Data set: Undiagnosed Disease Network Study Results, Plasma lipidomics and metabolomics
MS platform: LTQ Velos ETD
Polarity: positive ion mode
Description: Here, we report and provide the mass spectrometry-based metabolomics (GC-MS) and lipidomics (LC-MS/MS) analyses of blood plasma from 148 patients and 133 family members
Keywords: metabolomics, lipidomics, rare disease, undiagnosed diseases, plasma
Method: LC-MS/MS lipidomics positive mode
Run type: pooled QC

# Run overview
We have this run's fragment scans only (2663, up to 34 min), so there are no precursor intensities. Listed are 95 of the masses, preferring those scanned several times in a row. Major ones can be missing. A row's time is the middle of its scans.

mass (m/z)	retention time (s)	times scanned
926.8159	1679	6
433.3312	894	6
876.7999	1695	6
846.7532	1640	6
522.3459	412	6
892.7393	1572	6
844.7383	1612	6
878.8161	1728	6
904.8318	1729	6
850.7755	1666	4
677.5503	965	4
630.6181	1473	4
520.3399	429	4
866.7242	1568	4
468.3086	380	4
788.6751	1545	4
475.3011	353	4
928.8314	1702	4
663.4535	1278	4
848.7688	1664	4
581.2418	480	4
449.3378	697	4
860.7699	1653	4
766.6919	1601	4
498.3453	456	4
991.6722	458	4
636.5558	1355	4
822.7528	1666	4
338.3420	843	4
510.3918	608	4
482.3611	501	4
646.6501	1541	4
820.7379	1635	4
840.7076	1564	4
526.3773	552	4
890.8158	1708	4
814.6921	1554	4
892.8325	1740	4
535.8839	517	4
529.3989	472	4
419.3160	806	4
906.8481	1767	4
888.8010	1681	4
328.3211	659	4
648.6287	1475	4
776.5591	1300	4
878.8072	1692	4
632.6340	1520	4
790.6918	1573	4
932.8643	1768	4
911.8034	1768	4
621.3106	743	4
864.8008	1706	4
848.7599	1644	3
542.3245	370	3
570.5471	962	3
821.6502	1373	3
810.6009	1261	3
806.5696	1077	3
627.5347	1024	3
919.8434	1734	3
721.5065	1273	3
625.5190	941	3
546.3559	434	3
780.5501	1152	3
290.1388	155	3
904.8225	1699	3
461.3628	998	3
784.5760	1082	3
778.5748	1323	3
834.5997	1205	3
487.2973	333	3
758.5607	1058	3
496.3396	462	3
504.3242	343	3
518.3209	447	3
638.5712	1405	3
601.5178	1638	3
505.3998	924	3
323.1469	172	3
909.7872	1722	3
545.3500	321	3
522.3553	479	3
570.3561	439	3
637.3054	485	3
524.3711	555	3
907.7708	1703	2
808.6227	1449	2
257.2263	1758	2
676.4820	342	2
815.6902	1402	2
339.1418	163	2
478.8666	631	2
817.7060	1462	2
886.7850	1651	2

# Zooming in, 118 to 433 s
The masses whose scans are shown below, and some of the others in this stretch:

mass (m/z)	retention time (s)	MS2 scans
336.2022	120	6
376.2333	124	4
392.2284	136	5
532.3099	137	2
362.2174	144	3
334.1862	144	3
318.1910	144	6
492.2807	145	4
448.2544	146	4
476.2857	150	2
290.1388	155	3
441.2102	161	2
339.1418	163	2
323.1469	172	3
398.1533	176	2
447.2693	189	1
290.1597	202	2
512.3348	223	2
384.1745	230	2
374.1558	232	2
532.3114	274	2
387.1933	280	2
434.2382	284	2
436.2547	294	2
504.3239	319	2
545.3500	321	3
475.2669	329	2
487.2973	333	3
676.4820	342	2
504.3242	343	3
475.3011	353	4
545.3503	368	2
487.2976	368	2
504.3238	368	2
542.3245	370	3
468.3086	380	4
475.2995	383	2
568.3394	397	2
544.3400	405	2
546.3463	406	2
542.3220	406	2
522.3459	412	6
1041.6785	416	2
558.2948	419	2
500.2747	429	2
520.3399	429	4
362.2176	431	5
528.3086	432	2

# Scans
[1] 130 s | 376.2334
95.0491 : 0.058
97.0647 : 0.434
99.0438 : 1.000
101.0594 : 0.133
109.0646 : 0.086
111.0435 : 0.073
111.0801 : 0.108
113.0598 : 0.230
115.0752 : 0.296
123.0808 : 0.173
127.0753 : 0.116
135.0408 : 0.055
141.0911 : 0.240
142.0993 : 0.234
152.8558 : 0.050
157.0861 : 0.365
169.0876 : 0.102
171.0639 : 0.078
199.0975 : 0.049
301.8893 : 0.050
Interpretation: Tentative formulas, best first: C18H34NO7+ 0.63. Assuming C18H34NO7+: peaks explained: 199.0975 C10H15O4+, 157.0861 C8H13O3+, 141.0911 C8H13O2+, 127.0753 C7H11O2+, 123.0808 C8H11O+, 115.0752 C6H11O2+, 113.0598 C6H9O2+, 111.0801 C7H11O+, 111.0435 C6H7O2+, 109.0646 C7H9O+, 101.0594 C5H9O2+, 99.0438 C5H7O2+, 97.0647 C6H9O+, 95.0491 C6H7O+. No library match.

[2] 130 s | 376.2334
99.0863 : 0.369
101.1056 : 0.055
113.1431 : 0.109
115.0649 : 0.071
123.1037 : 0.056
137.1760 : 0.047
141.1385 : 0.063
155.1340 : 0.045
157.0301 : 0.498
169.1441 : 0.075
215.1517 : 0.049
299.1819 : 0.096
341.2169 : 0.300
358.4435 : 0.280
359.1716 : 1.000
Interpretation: Small ions: 169.1441 C8H17N4+, 141.1385 C8H17N2+. No formula scored well. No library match.

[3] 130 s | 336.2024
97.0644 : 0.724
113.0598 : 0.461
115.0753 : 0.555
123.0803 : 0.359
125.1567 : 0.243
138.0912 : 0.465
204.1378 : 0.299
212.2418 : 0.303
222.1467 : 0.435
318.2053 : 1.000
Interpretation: Best ion formula, uncertain: C15H30NO7+. This ion alone may not settle the call.
Peaks: 97.0644 C6H9O+ | 113.0598 C6H9O2+ | 115.0753 C6H11O2+ | 123.0803 C8H11O+ | 138.0912 C8H12NO+ | 204.1378 C13H18NO+

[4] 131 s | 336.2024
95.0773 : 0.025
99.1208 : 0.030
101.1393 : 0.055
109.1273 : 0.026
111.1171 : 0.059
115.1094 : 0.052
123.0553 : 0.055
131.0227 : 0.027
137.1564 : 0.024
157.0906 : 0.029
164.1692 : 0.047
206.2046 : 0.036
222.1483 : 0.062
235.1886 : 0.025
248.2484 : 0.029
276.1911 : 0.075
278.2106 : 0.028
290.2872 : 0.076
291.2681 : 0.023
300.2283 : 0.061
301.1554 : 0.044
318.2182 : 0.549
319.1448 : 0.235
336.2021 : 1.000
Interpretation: Small ions: 123.0553 C6H7N2O+, 111.1171 C8H15+. No formula scored well. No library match.

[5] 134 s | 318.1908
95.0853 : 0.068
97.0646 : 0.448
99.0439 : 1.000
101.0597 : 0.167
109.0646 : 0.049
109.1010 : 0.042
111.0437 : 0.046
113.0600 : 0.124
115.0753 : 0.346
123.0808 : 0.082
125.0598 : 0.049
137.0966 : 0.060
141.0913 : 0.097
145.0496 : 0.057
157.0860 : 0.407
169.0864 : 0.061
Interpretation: C15H28NO6+; most likely C15H24O6 as [M+NH4]+. No structure assigned.
Peaks: 95.0853 C7H11+ | 97.0646 C6H9O+ | 99.0439 C5H7O2+ | 101.0597 C5H9O2+ | 109.0646 C7H9O+ | 109.1010 C8H13+ | 111.0437 C6H7O2+ | 113.0600 C6H9O2+ | 115.0753 C6H11O2+ | 123.0808 C8H11O+ (loss of C7H17NO5) | 125.0598 C7H9O2+ (loss of C8H19NO4) | 137.0966 C9H13O+ (loss of C6H15NO5) | 141.0913 C8H13O2+ (loss of C7H15NO4) | 145.0496 C6H9O4+ (loss of C9H19NO2) | 157.0860 C8H13O3+ (loss of C7H15NO3) | 169.0864 C9H13O3+ (loss of C6H15NO3)
Ranked candidates for C15H24O6 [M+NH4]+: 0.11 CC=COC1C(C2COC(C)(C)O2)OC2OC(C)(C)OC21 | 0.89 not listed

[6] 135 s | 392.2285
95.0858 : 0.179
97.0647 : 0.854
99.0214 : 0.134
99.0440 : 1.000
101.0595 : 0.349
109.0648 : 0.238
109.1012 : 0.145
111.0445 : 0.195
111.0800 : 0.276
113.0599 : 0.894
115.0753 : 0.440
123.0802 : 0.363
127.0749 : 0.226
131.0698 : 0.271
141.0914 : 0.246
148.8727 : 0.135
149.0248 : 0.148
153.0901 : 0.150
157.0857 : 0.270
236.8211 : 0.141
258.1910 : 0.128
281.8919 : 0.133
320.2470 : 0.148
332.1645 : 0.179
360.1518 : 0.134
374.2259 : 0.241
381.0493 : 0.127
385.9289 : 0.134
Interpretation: Best ion formula, uncertain: C18H34NO8+.
Peaks: 95.0858 C7H11+ | 97.0647 C6H9O+ | 99.0440 C5H7O2+ | 101.0595 C5H9O2+ | 109.0648 C7H9O+ | 109.1012 C8H13+ | 111.0445 C6H7O2+ | 111.0800 C7H11O+ | 113.0599 C6H9O2+ | 115.0753 C6H11O2+ | 123.0802 C8H11O+ | 127.0749 C7H11O2+ | 131.0698 C6H11O3+ | 141.0914 C8H13O2+ | 153.0901 C9H13O2+ | 157.0857 C8H13O3+

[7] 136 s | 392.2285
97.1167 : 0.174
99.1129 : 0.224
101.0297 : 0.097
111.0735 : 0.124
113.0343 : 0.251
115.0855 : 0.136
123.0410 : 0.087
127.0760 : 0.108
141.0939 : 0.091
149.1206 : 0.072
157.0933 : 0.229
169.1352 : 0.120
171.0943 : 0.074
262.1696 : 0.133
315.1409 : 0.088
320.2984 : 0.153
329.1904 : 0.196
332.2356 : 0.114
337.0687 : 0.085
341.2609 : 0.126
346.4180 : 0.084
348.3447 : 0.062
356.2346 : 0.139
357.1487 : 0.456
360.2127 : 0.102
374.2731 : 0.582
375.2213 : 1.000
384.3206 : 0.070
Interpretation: Small ions: 127.0760 C7H11O2+, 113.0343 C4H5N2O2+. No formula scored well. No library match.

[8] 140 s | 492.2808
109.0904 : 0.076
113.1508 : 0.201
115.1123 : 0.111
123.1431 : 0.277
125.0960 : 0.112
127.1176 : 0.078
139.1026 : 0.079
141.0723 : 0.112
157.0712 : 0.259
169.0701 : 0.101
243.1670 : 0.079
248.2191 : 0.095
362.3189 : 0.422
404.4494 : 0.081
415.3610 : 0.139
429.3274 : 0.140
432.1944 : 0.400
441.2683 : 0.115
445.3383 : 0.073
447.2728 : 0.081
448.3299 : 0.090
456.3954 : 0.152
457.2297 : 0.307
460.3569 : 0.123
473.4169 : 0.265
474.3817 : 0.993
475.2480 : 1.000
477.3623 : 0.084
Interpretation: Ion formula C23H42NO10+; adduct and structure open. This scan alone may not settle the call.

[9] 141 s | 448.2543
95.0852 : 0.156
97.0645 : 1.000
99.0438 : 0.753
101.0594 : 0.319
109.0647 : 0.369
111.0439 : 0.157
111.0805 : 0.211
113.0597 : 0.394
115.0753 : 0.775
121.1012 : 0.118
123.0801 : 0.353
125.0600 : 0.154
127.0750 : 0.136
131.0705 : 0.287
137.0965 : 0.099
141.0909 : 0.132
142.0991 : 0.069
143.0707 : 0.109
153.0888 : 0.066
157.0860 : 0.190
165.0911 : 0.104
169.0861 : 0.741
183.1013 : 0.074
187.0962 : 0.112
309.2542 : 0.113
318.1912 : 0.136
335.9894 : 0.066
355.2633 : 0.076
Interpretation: Best ion formula, uncertain: C21H38NO9+.
Peaks: 95.0852 C7H11+ | 97.0645 C6H9O+ | 99.0438 C5H7O2+ | 101.0594 C5H9O2+ | 109.0647 C7H9O+ | 111.0439 C6H7O2+ | 111.0805 C7H11O+ | 113.0597 C6H9O2+ | 115.0753 C6H11O2+ | 121.1012 C9H13+ | 123.0801 C8H11O+ | 125.0600 C7H9O2+ | 127.0750 C7H11O2+ | 131.0705 C6H11O3+ | 137.0965 C9H13O+ | 141.0909 C8H13O2+ | 143.0707 C7H11O3+ | 157.0860 C8H13O3+ | 165.0911 C10H13O2+ | 169.0861 C9H13O3+ | 183.1013 C10H15O3+ | 187.0962 C9H15O4+ | 318.1912 C15H28NO6+ (loss of C6H10O3)

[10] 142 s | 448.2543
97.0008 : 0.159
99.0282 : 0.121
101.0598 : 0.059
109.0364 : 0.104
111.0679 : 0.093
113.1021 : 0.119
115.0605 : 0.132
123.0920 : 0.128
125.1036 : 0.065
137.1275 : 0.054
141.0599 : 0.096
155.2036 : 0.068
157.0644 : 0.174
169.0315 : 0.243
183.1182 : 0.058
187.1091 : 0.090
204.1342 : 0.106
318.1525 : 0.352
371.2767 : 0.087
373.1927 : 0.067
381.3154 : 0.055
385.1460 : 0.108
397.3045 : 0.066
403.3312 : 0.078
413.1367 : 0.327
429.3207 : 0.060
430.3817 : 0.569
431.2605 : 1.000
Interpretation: Small ions: 123.0920 C7H11N2+, 101.0598 C5H9O2+. No formula scored well. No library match.

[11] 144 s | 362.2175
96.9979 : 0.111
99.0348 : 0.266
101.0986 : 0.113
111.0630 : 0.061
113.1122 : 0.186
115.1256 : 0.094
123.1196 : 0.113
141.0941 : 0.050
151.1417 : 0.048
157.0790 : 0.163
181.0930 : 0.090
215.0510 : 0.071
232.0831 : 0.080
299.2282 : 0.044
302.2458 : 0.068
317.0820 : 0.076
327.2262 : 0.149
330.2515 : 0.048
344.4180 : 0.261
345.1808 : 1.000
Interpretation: Ion formula C17H32NO7+; adduct and structure open. This scan alone may not settle the call.

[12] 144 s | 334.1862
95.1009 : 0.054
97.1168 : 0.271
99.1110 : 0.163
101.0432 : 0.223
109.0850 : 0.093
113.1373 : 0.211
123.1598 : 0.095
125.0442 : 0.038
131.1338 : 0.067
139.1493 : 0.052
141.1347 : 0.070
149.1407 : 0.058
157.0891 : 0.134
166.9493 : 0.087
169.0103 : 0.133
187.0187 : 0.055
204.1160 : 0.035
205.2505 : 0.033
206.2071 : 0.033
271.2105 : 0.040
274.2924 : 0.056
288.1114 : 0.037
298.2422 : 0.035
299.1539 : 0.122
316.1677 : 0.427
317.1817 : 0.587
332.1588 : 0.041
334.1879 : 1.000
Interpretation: Ion formula C15H28NO7+; adduct and structure open. This scan alone may not settle the call.

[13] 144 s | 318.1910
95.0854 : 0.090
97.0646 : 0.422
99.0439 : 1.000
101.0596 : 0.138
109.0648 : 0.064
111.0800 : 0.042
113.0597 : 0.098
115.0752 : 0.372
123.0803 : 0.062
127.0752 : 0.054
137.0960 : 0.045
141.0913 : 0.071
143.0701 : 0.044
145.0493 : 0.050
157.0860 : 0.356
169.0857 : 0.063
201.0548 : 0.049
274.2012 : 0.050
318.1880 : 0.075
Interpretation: C15H28NO6+; most likely C15H24O6 as [M+NH4]+. No structure assigned.
Peaks: 95.0854 C7H11+ | 97.0646 C6H9O+ | 99.0439 C5H7O2+ | 101.0596 C5H9O2+ | 109.0648 C7H9O+ | 111.0800 C7H11O+ | 113.0597 C6H9O2+ | 115.0752 C6H11O2+ | 123.0803 C8H11O+ (loss of C7H17NO5) | 127.0752 C7H11O2+ (loss of C8H17NO4) | 137.0960 C9H13O+ (loss of C6H15NO5) | 141.0913 C8H13O2+ (loss of C7H15NO4) | 143.0701 C7H11O3+ (loss of C8H17NO3) | 145.0493 C6H9O4+ (loss of C9H19NO2) | 157.0860 C8H13O3+ (loss of C7H15NO3) | 169.0857 C9H13O3+ (loss of C6H15NO3) | 274.2012 C14H28NO4+ (loss of CO2) | 318.1880 C15H28NO6+ (precursor)
Ranked candidates for C15H24O6 [M+NH4]+: 0.11 CC=COC1C(C2COC(C)(C)O2)OC2OC(C)(C)OC21 | 0.89 not listed

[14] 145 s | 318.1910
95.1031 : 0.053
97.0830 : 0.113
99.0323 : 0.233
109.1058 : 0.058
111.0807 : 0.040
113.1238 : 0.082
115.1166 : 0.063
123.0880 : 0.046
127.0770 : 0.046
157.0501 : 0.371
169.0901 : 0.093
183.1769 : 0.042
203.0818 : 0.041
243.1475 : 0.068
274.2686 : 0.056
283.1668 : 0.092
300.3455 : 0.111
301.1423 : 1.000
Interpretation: Ion formula C15H28NO6+; adduct and structure open. This scan alone may not settle the call. Some main peaks are unassigned, so the spectrum may be mixed.

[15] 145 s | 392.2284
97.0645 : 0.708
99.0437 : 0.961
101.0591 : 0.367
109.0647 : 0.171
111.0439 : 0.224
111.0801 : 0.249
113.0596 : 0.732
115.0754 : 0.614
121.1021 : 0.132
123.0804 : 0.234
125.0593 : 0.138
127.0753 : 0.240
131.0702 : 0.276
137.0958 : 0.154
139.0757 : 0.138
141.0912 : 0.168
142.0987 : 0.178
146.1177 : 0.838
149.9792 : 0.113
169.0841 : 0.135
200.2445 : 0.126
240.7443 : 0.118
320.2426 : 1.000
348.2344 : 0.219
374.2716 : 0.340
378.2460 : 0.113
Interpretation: Best ion formula, uncertain: C18H34NO8+. This scan alone may not settle the call.
Peaks: 97.0645 C6H9O+ | 99.0437 C5H7O2+ | 101.0591 C5H9O2+ | 109.0647 C7H9O+ | 111.0439 C6H7O2+ | 111.0801 C7H11O+ | 113.0596 C6H9O2+ | 115.0754 C6H11O2+ | 121.1021 C9H13+ | 123.0804 C8H11O+ | 125.0593 C7H9O2+ | 127.0753 C7H11O2+ | 131.0702 C6H11O3+ | 137.0958 C9H13O+ | 139.0757 C8H11O2+ | 141.0912 C8H13O2+ | 320.2426 C16H34NO5+ (loss of C2O3)

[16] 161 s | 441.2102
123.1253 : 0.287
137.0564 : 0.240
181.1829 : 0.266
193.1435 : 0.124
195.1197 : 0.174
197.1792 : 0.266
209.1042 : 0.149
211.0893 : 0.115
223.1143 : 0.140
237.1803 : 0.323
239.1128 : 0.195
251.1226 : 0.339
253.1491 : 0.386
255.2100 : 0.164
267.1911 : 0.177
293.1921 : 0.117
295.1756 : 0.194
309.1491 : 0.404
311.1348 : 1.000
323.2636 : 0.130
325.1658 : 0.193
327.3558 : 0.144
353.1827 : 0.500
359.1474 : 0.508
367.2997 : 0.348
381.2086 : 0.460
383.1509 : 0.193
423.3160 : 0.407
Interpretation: Ion formula C20H34NaO9+; adduct and structure open. This scan alone may not settle the call.

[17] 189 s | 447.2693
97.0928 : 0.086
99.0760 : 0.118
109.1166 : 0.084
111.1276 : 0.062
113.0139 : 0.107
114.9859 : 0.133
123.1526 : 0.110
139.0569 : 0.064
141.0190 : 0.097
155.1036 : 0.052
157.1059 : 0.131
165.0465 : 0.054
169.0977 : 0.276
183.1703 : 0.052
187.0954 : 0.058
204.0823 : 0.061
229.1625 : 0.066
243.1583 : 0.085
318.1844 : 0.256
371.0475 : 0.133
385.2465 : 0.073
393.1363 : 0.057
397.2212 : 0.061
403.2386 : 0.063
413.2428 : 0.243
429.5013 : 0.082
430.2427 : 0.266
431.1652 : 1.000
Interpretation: Mass differences fit NH3 to 430.2427. Small ions: 169.0977 C8H13N2O2+. No formula scored well. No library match.

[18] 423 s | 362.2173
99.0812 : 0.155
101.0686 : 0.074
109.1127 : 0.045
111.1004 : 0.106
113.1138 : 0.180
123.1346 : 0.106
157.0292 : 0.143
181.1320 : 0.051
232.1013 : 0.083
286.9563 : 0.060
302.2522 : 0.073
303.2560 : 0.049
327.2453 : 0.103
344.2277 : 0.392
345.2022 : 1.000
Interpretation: Ion formula C17H32NO7+; adduct and structure open. This scan alone may not settle the call.

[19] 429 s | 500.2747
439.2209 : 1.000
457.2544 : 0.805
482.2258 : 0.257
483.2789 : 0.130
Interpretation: Ion formula C23H44NNaO7P+; adduct and structure open. This scan alone may not settle the call.

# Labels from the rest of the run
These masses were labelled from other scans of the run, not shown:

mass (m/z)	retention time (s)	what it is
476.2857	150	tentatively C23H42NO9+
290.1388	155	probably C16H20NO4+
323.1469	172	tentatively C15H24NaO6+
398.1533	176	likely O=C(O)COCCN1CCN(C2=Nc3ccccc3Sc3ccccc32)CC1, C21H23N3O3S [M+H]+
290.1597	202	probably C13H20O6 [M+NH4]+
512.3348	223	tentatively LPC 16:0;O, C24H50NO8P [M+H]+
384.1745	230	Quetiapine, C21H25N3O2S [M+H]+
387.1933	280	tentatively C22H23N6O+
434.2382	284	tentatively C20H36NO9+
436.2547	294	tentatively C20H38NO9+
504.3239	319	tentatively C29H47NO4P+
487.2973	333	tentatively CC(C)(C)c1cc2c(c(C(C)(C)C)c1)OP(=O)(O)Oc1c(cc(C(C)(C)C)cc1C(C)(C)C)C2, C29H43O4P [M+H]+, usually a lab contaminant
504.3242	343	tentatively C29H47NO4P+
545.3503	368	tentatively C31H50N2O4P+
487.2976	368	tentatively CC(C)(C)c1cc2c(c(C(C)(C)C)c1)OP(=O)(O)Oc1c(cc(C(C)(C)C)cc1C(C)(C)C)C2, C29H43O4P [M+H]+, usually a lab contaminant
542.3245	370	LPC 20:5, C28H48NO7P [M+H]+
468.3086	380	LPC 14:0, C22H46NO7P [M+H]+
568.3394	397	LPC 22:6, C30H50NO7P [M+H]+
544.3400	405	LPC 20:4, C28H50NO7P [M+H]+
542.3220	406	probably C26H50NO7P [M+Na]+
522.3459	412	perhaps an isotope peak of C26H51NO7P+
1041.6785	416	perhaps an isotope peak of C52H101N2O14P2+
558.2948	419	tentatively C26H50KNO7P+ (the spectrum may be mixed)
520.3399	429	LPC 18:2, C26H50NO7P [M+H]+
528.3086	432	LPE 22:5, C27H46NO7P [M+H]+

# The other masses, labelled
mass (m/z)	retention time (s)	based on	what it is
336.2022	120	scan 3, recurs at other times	tentatively C15H30NO7+ (perhaps background, or a peak's tail)
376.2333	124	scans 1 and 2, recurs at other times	unknown (perhaps background, or a peak's tail)
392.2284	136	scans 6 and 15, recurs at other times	tentatively C18H34NO8+ (perhaps background, or a peak's tail)
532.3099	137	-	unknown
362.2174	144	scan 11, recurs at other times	probably C17H32NO7+ (perhaps background, or a peak's tail)
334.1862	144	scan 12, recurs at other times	probably C15H28NO7+ (perhaps background, or a peak's tail)
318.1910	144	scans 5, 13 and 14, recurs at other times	probably C15H24O6 [M+NH4]+ (perhaps background, or a peak's tail)
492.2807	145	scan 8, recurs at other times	probably C23H42NO10+ (perhaps background, or a peak's tail)
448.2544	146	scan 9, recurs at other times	tentatively C21H38NO9+ (perhaps background, or a peak's tail)
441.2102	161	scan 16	probably C20H34NaO9+
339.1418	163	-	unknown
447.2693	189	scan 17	unknown
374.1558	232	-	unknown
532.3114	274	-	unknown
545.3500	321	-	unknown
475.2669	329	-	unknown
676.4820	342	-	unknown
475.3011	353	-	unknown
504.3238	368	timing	probably [M+NH4]+ of the molecule that gives 487.2976 (C29H43O4P), usually a lab contaminant
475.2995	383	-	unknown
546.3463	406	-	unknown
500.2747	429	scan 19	probably C23H44NNaO7P+
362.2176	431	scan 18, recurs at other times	probably C17H32NO7+ (perhaps background, or a peak's tail)

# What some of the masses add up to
- At 368 s, 2 masses probably come from one molecule, tentatively CC(C)(C)c1cc2c(c(C(C)(C)C)c1)OP(=O)(O)Oc1c(cc(C(C)(C)C)cc1C(C)(C)C)C2 (C29H43O4P), usually a lab contaminant: 487.2976 [M+H]+ and 504.3238 [M+NH4]+.